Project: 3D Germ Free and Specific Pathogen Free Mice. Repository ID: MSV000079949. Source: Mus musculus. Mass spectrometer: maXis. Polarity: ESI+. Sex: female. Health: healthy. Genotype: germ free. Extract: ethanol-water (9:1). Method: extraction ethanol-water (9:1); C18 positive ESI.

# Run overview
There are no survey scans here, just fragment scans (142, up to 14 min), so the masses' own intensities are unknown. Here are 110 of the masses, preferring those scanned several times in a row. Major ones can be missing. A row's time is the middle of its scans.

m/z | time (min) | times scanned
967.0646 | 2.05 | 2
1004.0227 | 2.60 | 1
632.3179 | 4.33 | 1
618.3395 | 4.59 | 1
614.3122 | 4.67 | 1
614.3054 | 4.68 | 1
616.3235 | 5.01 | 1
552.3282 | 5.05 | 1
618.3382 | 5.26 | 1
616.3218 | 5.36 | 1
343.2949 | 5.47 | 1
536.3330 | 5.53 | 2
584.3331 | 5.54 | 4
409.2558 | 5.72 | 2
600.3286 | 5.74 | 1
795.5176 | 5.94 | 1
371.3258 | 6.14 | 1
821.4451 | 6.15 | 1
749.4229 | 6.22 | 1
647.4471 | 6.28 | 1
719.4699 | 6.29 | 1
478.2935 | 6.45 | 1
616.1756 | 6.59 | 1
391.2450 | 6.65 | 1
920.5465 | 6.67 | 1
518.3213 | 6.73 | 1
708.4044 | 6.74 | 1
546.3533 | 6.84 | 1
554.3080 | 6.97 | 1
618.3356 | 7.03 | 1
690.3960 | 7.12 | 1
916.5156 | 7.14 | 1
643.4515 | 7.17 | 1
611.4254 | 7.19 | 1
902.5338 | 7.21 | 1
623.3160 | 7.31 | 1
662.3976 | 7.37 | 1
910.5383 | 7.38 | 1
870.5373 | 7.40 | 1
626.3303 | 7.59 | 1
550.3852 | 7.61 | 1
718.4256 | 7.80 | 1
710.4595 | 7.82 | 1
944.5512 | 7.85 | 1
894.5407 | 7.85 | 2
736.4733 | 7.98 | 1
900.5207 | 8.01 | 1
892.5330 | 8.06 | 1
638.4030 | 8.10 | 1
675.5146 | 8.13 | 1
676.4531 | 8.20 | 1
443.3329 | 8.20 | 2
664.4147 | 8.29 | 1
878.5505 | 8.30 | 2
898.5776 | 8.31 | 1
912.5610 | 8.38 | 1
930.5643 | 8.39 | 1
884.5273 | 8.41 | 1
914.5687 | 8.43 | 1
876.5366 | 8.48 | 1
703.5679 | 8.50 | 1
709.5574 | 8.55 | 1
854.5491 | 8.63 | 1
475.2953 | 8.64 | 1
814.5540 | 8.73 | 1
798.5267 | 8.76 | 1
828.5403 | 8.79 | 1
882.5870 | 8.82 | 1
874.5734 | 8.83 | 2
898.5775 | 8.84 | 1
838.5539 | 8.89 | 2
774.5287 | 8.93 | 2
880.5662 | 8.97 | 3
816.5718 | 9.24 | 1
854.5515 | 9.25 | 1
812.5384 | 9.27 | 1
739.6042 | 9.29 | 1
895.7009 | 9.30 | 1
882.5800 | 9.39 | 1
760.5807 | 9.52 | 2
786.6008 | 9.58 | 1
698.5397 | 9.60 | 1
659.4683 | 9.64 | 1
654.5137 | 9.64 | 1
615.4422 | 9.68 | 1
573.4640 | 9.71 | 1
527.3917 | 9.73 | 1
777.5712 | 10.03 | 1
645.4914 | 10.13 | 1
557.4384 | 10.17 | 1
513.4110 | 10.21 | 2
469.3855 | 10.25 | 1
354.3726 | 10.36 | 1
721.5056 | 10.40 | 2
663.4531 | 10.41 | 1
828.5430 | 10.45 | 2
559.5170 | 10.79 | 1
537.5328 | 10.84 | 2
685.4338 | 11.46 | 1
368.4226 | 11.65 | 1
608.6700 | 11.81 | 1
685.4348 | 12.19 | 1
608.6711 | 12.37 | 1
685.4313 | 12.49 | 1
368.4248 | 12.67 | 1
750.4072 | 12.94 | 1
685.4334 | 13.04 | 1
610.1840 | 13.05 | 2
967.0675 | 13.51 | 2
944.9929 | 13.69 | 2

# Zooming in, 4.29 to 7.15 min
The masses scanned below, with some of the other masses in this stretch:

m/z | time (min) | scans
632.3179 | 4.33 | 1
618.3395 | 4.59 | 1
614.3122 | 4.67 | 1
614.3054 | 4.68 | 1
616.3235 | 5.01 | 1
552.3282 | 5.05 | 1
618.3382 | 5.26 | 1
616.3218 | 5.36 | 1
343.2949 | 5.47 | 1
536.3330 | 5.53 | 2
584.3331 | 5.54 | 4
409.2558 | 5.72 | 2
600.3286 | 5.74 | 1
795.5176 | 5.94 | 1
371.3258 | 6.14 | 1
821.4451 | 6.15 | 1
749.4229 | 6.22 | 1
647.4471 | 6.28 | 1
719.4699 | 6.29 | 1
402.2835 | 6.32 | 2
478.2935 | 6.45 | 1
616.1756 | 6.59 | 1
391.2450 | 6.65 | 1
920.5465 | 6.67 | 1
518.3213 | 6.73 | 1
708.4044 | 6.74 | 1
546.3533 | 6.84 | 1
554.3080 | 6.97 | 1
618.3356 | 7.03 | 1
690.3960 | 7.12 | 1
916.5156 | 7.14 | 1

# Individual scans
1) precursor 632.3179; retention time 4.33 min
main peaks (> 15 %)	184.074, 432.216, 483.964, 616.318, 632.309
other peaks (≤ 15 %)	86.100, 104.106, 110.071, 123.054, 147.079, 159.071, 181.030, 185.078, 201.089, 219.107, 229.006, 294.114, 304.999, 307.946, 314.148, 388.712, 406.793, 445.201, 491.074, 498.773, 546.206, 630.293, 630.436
Fragments: 445.201 C21H34O8P+, 432.216 C20H35NO7P+, 294.114 C18H16NO3+, 201.089 C6H18O5P+, 104.106 C5H14NO+. Tentative composition C30H51NO11P+.

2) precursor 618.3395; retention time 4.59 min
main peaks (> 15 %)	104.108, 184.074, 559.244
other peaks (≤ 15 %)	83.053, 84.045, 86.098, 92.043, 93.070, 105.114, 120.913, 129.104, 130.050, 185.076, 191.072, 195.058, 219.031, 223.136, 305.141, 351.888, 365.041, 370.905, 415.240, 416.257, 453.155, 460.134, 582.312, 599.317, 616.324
Tentative composition C30H53NO10P+. Confidence 0.87. Class: Glycerophospholipids.

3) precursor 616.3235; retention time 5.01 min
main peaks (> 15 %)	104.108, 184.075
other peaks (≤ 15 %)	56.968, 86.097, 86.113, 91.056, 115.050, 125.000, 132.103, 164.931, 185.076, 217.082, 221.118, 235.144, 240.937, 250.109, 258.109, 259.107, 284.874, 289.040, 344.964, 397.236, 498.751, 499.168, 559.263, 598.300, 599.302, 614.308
Assigned ions: 258.109 C8H21NO6P+, 104.108 C5H14NO+. Tentative composition C30H51NO10P+. Confidence 0.80.

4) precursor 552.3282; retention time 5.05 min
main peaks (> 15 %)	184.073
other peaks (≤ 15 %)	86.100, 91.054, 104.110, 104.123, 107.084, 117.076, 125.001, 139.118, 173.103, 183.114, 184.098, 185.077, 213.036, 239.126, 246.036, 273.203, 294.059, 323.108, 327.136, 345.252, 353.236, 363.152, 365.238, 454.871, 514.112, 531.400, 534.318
The ion is C26H51NO9P+. Confidence 0.98.

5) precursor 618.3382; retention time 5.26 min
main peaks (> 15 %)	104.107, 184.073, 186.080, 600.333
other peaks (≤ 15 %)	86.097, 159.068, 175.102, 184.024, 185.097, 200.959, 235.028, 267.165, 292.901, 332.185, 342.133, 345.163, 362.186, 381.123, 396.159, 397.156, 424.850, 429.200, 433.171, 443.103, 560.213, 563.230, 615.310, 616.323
Assigned product ions: 600.333 C30H51NO9P+, 104.107 C5H14NO+. Tentative composition C30H53NO10P+. Confidence 0.87. Class: Glycerophospholipids.

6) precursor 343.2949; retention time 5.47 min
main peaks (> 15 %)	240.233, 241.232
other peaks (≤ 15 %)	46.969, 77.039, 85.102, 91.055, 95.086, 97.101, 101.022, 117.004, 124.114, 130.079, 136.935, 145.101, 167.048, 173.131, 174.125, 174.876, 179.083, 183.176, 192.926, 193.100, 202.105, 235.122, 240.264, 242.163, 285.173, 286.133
Assigned product ions: 240.233 C15H30NO+, 85.102 C6H13+, 77.039 C6H5+. The ion is C19H39N2O3+.

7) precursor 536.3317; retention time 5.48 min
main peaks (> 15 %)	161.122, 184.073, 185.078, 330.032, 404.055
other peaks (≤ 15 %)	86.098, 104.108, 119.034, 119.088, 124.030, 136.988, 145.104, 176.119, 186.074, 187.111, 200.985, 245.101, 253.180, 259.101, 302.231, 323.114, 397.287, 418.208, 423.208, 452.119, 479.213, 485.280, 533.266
Tentative composition C26H51NO8P+. A better scan would help confirm this.

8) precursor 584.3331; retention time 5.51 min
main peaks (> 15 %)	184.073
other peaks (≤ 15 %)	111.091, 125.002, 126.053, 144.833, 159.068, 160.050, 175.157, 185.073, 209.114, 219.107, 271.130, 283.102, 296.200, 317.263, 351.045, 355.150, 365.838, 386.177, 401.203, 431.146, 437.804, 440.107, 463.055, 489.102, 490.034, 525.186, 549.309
The ion is C30H51NO8P+.

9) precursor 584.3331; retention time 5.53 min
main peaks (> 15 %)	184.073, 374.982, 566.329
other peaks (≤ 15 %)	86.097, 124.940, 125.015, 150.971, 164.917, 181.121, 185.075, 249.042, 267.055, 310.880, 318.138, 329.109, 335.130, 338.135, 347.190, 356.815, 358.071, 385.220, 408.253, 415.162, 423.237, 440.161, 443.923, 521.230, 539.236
Tentative composition C30H51NO8P+.

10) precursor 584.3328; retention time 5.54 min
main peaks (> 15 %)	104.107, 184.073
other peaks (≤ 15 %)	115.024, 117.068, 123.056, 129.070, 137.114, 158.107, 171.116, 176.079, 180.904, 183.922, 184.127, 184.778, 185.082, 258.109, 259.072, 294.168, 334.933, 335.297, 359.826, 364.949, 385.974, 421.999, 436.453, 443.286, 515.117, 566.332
Peaks explained: 294.168 C16H24NO4+, 259.072 C11H16O5P+, 258.109 C8H21NO6P+, 171.116 C13H15+, 129.070 C10H9+, 104.107 C5H14NO+. The ion is C30H51NO8P+. Confidence 0.90.

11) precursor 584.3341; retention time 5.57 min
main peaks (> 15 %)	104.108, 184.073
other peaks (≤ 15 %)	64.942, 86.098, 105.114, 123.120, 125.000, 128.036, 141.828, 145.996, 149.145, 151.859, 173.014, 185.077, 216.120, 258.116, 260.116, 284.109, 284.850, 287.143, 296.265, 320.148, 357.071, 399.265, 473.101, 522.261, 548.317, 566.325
Assigned ions: 566.325 C30H49NO7P+, 399.265 C22H40O4P+, 125.000 C2H6O4P+, 104.108 C5H14NO+. Likely formula C30H50NO8P ([M+H]+, ion C30H51NO8P+). Confidence 0.74. Class: Glycerophospholipids.

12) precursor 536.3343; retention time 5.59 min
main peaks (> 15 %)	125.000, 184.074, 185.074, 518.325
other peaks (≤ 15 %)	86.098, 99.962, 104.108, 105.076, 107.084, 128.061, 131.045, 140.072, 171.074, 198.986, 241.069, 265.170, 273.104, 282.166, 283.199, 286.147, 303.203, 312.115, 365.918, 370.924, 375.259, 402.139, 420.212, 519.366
Likely formula C26H50NO8P ([M+H]+, ion C26H51NO8P+). Confidence 0.80. Class: Glycerophospholipids.

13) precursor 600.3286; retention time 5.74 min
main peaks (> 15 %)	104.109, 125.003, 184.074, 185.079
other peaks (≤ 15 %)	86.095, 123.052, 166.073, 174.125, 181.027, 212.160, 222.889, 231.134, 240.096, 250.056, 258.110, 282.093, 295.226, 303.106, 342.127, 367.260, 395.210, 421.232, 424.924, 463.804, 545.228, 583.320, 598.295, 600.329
The ion is C30H51NO9P+. Confidence 0.92. Class: Glycerophospholipids.

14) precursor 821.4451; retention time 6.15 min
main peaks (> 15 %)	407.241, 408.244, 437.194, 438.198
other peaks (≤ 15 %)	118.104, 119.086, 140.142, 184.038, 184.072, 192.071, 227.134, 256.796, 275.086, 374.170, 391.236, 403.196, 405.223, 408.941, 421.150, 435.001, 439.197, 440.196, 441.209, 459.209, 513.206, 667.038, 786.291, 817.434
Low-mass fragments fit 140.142 C9H18N+, 119.086 C9H11+.

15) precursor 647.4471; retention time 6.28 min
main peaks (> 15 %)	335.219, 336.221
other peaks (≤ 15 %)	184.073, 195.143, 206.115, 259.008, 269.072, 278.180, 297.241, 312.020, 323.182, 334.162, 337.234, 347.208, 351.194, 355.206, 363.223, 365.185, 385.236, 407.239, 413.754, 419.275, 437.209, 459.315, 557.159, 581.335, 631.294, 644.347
Tentative composition C36H64NaO8+. Confidence 0.57.

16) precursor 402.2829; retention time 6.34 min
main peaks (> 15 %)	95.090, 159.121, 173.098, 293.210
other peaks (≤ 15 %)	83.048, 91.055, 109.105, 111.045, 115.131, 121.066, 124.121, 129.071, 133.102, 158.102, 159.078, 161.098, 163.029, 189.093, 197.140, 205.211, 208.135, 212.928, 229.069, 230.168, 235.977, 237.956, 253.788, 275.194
Low-mass fragments fit 133.102 C10H13+, 129.071 C10H9+, 111.045 C6H7O2+.

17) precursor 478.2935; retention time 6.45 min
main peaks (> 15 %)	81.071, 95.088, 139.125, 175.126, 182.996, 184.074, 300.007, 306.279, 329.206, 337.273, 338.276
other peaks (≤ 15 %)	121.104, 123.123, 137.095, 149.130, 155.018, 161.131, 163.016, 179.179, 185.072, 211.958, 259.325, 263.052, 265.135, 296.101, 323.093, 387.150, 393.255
Tentative composition C23H45NO7P+.

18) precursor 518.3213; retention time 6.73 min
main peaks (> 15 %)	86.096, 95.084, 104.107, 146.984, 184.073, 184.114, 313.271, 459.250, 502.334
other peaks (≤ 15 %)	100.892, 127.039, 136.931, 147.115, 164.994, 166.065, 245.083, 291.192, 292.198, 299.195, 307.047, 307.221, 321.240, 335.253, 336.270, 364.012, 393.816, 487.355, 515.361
The ion is C24H50NNaO7P+. Confidence 0.90. Class: Glycerophospholipids.

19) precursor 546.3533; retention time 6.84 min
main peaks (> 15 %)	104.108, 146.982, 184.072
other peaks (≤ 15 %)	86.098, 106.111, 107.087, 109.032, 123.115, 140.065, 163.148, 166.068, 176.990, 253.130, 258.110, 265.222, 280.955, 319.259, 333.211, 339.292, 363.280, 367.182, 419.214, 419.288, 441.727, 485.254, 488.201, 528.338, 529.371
Probably LPC 20:3, C28H52NO7P, as [M+H]+. Confidence 0.74.

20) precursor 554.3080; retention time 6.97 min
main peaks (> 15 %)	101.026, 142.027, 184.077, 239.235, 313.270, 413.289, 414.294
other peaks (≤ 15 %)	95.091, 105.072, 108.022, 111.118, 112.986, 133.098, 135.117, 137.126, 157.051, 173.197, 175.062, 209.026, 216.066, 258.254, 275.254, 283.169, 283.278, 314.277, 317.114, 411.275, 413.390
Tentative composition C25H49NO10P+.

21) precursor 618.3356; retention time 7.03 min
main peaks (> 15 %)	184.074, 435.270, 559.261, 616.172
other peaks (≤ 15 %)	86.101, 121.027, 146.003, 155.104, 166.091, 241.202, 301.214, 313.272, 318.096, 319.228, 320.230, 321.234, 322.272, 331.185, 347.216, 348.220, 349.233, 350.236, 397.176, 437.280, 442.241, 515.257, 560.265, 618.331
Tentative composition C28H54NNaO10P+. Confidence 0.57.

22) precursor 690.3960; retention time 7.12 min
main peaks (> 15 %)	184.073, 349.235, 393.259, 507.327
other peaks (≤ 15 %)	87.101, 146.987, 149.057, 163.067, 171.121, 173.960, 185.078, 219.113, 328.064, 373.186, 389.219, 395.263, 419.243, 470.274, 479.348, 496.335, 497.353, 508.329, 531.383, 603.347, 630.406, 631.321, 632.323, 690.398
Probably PC 26:4;O3, C34H60NO11P, as [M+H]+. Confidence 0.74.

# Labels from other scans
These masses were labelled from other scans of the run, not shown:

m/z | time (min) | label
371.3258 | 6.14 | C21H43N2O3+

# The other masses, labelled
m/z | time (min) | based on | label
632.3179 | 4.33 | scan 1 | tentatively C30H51NO11P+
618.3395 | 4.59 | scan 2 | tentatively C30H53NO10P+
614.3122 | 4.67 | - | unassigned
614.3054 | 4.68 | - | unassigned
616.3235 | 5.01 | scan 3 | tentatively C30H51NO10P+
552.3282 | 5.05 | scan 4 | C26H51NO9P+
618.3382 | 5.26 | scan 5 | tentatively C30H53NO10P+
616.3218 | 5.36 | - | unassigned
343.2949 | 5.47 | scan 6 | probably C19H39N2O3+
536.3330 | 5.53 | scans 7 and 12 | probably C26H50NO8P [M+H]+
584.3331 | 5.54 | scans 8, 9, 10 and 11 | probably C30H50NO8P [M+H]+
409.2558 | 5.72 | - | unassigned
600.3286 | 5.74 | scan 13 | C30H51NO9P+
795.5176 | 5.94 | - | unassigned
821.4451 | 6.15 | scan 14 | unassigned
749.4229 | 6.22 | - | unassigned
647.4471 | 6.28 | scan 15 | tentatively C36H64NaO8+
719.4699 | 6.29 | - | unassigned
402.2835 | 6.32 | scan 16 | unassigned
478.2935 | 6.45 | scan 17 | tentatively C23H45NO7P+
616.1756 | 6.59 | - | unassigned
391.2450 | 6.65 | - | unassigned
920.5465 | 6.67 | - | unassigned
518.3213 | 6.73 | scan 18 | C24H50NNaO7P+
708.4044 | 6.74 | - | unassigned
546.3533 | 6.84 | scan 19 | likely LPC 20:3, C28H52NO7P [M+H]+
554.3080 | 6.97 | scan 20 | tentatively C25H49NO10P+
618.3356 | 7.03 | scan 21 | tentatively C28H54NNaO10P+
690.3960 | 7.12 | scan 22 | likely PC 26:4;O3, C34H60NO11P [M+H]+
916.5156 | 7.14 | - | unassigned